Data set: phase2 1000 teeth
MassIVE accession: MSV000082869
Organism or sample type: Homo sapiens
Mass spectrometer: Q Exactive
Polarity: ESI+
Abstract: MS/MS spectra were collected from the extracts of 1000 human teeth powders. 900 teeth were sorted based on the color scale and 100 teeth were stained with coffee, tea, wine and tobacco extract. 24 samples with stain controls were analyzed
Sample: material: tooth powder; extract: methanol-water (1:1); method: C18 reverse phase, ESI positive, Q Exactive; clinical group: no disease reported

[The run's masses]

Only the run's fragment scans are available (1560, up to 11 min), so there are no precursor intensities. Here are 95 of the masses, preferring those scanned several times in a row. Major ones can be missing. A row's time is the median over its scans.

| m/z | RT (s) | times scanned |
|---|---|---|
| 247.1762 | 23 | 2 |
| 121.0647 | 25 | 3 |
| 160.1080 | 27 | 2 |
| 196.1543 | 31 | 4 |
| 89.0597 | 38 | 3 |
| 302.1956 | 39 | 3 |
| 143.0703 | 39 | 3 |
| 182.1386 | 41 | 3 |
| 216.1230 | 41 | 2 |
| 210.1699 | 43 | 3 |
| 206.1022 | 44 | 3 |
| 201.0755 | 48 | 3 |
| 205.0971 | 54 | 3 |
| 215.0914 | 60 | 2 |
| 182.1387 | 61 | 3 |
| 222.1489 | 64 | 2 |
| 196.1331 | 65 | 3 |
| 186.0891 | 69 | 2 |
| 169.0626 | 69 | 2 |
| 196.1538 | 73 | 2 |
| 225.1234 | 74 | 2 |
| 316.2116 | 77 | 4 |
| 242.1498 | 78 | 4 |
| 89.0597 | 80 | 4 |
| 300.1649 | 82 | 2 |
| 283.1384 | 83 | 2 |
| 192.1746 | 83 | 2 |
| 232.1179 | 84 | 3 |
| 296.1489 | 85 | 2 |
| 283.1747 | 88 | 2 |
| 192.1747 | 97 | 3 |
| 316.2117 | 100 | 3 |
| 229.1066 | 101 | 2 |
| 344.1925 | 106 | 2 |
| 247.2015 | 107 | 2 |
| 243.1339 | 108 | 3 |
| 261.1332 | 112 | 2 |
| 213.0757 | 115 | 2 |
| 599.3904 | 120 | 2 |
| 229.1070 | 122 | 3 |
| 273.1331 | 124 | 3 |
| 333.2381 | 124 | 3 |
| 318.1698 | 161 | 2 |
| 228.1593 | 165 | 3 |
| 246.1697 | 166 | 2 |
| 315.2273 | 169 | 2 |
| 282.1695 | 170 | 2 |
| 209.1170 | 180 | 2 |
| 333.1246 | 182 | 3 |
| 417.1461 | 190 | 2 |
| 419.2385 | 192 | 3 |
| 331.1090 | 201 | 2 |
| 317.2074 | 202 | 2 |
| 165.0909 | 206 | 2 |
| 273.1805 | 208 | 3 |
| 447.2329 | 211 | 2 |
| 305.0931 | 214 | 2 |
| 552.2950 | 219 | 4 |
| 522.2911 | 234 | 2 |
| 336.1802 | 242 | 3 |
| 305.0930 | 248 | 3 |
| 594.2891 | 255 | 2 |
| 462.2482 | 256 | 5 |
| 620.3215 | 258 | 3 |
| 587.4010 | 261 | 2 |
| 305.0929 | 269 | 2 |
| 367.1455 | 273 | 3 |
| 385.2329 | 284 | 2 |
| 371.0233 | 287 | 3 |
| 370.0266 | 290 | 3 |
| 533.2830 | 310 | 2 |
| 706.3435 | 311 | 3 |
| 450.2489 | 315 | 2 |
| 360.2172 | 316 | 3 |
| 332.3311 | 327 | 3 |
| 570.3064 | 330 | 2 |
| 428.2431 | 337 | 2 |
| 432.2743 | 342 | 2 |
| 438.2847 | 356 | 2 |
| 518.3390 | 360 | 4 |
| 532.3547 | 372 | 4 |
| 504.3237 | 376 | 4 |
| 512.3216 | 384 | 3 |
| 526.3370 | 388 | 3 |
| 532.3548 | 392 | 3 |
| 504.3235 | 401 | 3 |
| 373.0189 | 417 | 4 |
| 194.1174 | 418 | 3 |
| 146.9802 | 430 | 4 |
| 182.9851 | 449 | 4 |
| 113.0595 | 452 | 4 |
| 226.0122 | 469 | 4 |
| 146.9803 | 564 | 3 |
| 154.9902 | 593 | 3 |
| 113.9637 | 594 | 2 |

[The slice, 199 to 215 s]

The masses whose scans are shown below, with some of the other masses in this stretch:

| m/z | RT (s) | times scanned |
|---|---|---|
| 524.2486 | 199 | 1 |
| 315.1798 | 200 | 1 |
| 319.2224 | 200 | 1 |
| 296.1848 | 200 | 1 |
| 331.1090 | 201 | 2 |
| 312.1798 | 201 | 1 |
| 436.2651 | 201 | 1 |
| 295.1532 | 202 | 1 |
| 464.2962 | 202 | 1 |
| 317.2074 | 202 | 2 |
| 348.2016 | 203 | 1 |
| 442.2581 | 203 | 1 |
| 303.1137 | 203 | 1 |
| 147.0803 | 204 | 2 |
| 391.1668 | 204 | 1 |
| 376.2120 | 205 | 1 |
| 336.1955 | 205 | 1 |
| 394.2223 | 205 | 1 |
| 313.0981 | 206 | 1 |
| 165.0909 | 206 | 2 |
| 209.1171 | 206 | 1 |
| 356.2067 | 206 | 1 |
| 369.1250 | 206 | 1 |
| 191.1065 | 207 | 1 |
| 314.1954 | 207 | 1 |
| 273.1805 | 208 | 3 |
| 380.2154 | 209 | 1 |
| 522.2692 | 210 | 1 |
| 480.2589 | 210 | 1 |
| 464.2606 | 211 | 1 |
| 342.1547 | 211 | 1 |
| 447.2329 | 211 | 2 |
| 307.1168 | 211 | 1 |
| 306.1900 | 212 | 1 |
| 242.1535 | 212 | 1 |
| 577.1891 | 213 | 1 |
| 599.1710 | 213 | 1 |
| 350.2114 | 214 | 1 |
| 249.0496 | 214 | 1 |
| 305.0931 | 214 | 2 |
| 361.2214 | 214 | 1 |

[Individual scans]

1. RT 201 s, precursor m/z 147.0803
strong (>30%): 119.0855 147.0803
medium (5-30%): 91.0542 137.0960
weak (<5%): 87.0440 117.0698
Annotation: Ion formula C10H11O+; adduct and structure open. Estimated probability 1.00.

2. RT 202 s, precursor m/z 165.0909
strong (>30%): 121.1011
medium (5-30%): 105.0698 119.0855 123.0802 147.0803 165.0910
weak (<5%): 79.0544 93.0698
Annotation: Ion formula C10H13O2+; adduct and structure open. Estimated probability 1.00. Likely class: Benzene and substituted derivatives.

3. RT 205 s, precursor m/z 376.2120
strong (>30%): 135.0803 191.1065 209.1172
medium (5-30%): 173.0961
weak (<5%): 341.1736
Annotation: Ion formula C21H30NO5+; adduct and structure open. Estimated probability 1.00. Likely class: Benzene and substituted derivatives.

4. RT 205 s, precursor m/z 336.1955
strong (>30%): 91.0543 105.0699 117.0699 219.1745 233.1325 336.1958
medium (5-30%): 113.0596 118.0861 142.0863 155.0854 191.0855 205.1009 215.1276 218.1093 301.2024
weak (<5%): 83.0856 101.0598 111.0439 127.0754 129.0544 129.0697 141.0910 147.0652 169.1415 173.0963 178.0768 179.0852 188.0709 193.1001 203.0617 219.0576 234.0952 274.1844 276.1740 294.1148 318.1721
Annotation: Assigned ions: 233.1325 C18H17+, 117.0699 C9H9+, 105.0699 C8H9+, 91.0543 C7H7+. [M+H]+ of C22H25NO2; a weak lead is CN(CCC=C1c2ccccc2CCc2ccccc21)CCC(=O)O or something close to it. Estimated probability 0.51.
Structure candidates for C22H25NO2 [M+H]+, most likely first:
  CN(CCC=C1c2ccccc2CCc2ccccc21)CCC(=O)O (0.19)
  CCOC(=O)N(C)CCC=C1c2ccccc2CCc2ccccc21 (0.04)
  something else (0.77)

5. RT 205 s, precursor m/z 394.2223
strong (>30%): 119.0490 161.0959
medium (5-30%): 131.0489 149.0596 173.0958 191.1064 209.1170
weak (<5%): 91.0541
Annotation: Ion formula C21H32NO6+; adduct and structure open. Estimated probability 0.99. Likely class: Benzene and substituted derivatives.

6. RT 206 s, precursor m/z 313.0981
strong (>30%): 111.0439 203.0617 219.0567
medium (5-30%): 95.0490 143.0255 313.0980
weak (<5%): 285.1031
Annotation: Formula candidates: C17H14FN2O3+, score 0.83; C19H18ClO2+, score 0.13. If right, neutral C17H13FN2O3, [M+H]+. Low-mass fragments fit 111.0439 C6H7O2+, 95.0490 C6H7O+.

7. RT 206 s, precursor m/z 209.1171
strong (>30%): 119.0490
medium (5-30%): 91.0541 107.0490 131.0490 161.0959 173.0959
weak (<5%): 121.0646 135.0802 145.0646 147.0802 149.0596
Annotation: Ion formula C12H17O3+; adduct and structure open. Estimated probability 1.00.

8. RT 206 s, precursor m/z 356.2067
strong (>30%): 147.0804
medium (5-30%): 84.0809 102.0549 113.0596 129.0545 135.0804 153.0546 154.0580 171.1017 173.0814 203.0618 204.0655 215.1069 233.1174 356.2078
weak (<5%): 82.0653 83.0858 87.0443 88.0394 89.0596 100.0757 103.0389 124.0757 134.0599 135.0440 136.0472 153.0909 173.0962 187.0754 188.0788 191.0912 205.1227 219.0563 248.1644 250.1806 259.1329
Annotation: Formula candidates: C18H30NO6+, score 0.33. Low-mass fragments fit 153.0546 C8H9O3+, 129.0545 C6H9O3+, 113.0596 C6H9O2+, 102.0549 C4H8NO2+, 84.0809 C5H10N+.

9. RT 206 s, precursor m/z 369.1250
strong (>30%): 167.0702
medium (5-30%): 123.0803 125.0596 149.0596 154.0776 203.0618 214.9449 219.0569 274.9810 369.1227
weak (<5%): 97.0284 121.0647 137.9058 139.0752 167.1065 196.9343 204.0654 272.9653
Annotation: Best ion formula, uncertain: C21H22O4P+.

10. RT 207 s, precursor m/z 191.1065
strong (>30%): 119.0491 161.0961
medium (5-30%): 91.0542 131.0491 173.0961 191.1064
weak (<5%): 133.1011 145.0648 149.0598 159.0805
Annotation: Assigned product ions: 161.0961 C11H13O+, 131.0491 C9H7O+, 119.0491 C8H7O+. Ion formula C12H15O2+; adduct and structure open. Possibly formed in the source. Estimated probability 1.00.

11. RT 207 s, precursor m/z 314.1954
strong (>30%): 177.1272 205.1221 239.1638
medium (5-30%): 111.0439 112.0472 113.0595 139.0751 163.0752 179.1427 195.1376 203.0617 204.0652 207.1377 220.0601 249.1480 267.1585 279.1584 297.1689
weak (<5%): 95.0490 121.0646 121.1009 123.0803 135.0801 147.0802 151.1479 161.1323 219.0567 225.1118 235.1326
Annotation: Best ion formula, uncertain: C16H28NO5+. Estimated probability 0.85.

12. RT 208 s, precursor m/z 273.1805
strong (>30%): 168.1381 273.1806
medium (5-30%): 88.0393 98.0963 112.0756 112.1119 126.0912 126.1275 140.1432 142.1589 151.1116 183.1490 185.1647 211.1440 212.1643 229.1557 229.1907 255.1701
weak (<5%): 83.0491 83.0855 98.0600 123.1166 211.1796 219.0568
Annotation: Ion formula C13H25N2O4+; adduct and structure open. Estimated probability 1.00.

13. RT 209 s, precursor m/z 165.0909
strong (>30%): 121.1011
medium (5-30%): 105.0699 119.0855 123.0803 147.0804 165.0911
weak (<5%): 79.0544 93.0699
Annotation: Peaks explained: 147.0804 C10H11O+, 123.0803 C8H11O+, 121.1011 C9H13+, 105.0699 C8H9+. Ion formula C10H13O2+; adduct and structure open. Estimated probability 1.00.

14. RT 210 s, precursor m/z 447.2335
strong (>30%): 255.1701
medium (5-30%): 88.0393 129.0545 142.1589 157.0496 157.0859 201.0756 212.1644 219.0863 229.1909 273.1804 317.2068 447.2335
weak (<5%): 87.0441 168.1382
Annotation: Best ion formula, uncertain: C20H35N2O9+. This ion alone may not settle the call. Estimated probability 0.82.

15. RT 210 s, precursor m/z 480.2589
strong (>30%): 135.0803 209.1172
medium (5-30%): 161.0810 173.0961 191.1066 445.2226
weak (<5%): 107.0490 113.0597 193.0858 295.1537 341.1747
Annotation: Fragment formulas: 209.1172 C12H17O3+, 173.0961 C12H13O+, 135.0803 C9H11O+. Ion C25H38NO8+, likely [M+NH4]+ of C25H34O8; structure open. Estimated probability 0.99.

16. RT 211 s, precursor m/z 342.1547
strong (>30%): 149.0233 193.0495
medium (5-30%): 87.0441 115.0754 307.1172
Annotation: Ion C16H24NO7+, likely [M+NH4]+ of C16H20O7; structure open. Estimated probability 0.99.
Structure candidates for C16H20O7 [M+NH4]+, most likely first:
  O=C1OCCOCCOCCOCCOC(=O)c2cccc1c2 (0.35)
  C=COCCOCCOCCOC(=O)c1ccccc1C(=O)O (in silico) (0.03)
  something else (0.62)

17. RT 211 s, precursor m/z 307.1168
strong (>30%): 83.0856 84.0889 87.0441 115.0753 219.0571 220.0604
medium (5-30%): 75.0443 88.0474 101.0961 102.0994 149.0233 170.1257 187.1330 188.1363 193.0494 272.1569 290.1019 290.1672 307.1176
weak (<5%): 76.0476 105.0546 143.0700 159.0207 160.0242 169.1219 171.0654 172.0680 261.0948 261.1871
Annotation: Best ion formula, uncertain: C16H19O6+. This scan alone may not settle the call. Much of the strong signal is not assigned to this ion.

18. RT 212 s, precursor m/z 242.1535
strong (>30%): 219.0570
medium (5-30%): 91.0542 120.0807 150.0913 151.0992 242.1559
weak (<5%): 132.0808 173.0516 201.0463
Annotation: Best ion formula, uncertain: C16H20NO+.

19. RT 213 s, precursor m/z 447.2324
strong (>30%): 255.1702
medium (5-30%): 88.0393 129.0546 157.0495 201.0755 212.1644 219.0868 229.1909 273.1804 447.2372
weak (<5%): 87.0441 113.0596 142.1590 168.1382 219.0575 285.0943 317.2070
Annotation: Formula candidates: C20H35N2O9+, score 0.50. Low-mass fragments fit 157.0495 C7H9O4+, 129.0546 C6H9O3+, 88.0393 C3H6NO2+.

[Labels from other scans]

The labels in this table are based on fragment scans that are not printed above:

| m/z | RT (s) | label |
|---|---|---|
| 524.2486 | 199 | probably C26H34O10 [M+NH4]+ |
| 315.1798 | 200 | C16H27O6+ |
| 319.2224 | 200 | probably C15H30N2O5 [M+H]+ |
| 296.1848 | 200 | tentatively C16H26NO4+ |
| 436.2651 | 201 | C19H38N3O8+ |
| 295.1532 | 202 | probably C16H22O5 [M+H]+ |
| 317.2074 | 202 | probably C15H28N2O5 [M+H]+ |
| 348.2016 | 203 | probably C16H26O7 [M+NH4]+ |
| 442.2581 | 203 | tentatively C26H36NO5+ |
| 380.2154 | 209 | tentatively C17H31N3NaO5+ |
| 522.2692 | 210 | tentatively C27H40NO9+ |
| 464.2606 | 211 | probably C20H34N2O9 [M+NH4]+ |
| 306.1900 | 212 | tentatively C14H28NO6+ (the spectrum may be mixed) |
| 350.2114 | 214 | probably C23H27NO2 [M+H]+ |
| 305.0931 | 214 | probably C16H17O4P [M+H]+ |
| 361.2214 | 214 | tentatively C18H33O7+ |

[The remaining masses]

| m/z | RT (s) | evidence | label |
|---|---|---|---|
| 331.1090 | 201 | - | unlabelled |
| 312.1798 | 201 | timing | probably [M+NH4]+ of the molecule that gives 295.1532 (C16H22O5) |
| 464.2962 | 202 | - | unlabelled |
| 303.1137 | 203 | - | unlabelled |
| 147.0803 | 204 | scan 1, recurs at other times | C10H11O+ (perhaps background, or a peak's tail) |
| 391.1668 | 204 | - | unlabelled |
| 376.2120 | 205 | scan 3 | C21H30NO5+ |
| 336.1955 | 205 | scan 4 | tentatively CN(CCC=C1c2ccccc2CCc2ccccc21)CCC(=O)O or an isomer, C22H25NO2 [M+H]+ |
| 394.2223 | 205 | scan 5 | C21H32NO6+ |
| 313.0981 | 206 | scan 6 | unlabelled |
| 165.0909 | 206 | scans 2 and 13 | C10H13O2+ |
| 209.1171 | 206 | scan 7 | C12H17O3+ |
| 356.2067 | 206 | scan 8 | unlabelled |
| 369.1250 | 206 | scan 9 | tentatively C21H22O4P+ |
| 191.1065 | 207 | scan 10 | C12H15O2+ |
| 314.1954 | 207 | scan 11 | tentatively C16H28NO5+ |
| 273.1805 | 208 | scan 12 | C13H25N2O4+ |
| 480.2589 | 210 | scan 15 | probably C25H34O8 [M+NH4]+ |
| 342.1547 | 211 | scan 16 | probably C16H20O7 [M+NH4]+ |
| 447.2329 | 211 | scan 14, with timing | probably [M+H]+ of the molecule that gives 464.2606 (C20H34N2O9) |
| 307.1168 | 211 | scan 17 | tentatively C16H19O6+ (the spectrum may be mixed) |
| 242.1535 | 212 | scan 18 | tentatively C16H20NO+ |
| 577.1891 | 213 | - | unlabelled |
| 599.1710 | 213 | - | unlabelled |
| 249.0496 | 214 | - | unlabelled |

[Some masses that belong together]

- At 202 s, 2 masses probably come from one molecule, C16H22O5: 295.1532 [M+H]+ and 312.1798 [M+NH4]+.
- At 211 s, 2 masses probably come from one molecule, C20H34N2O9: 464.2606 [M+NH4]+ and 447.2329 [M+H]+.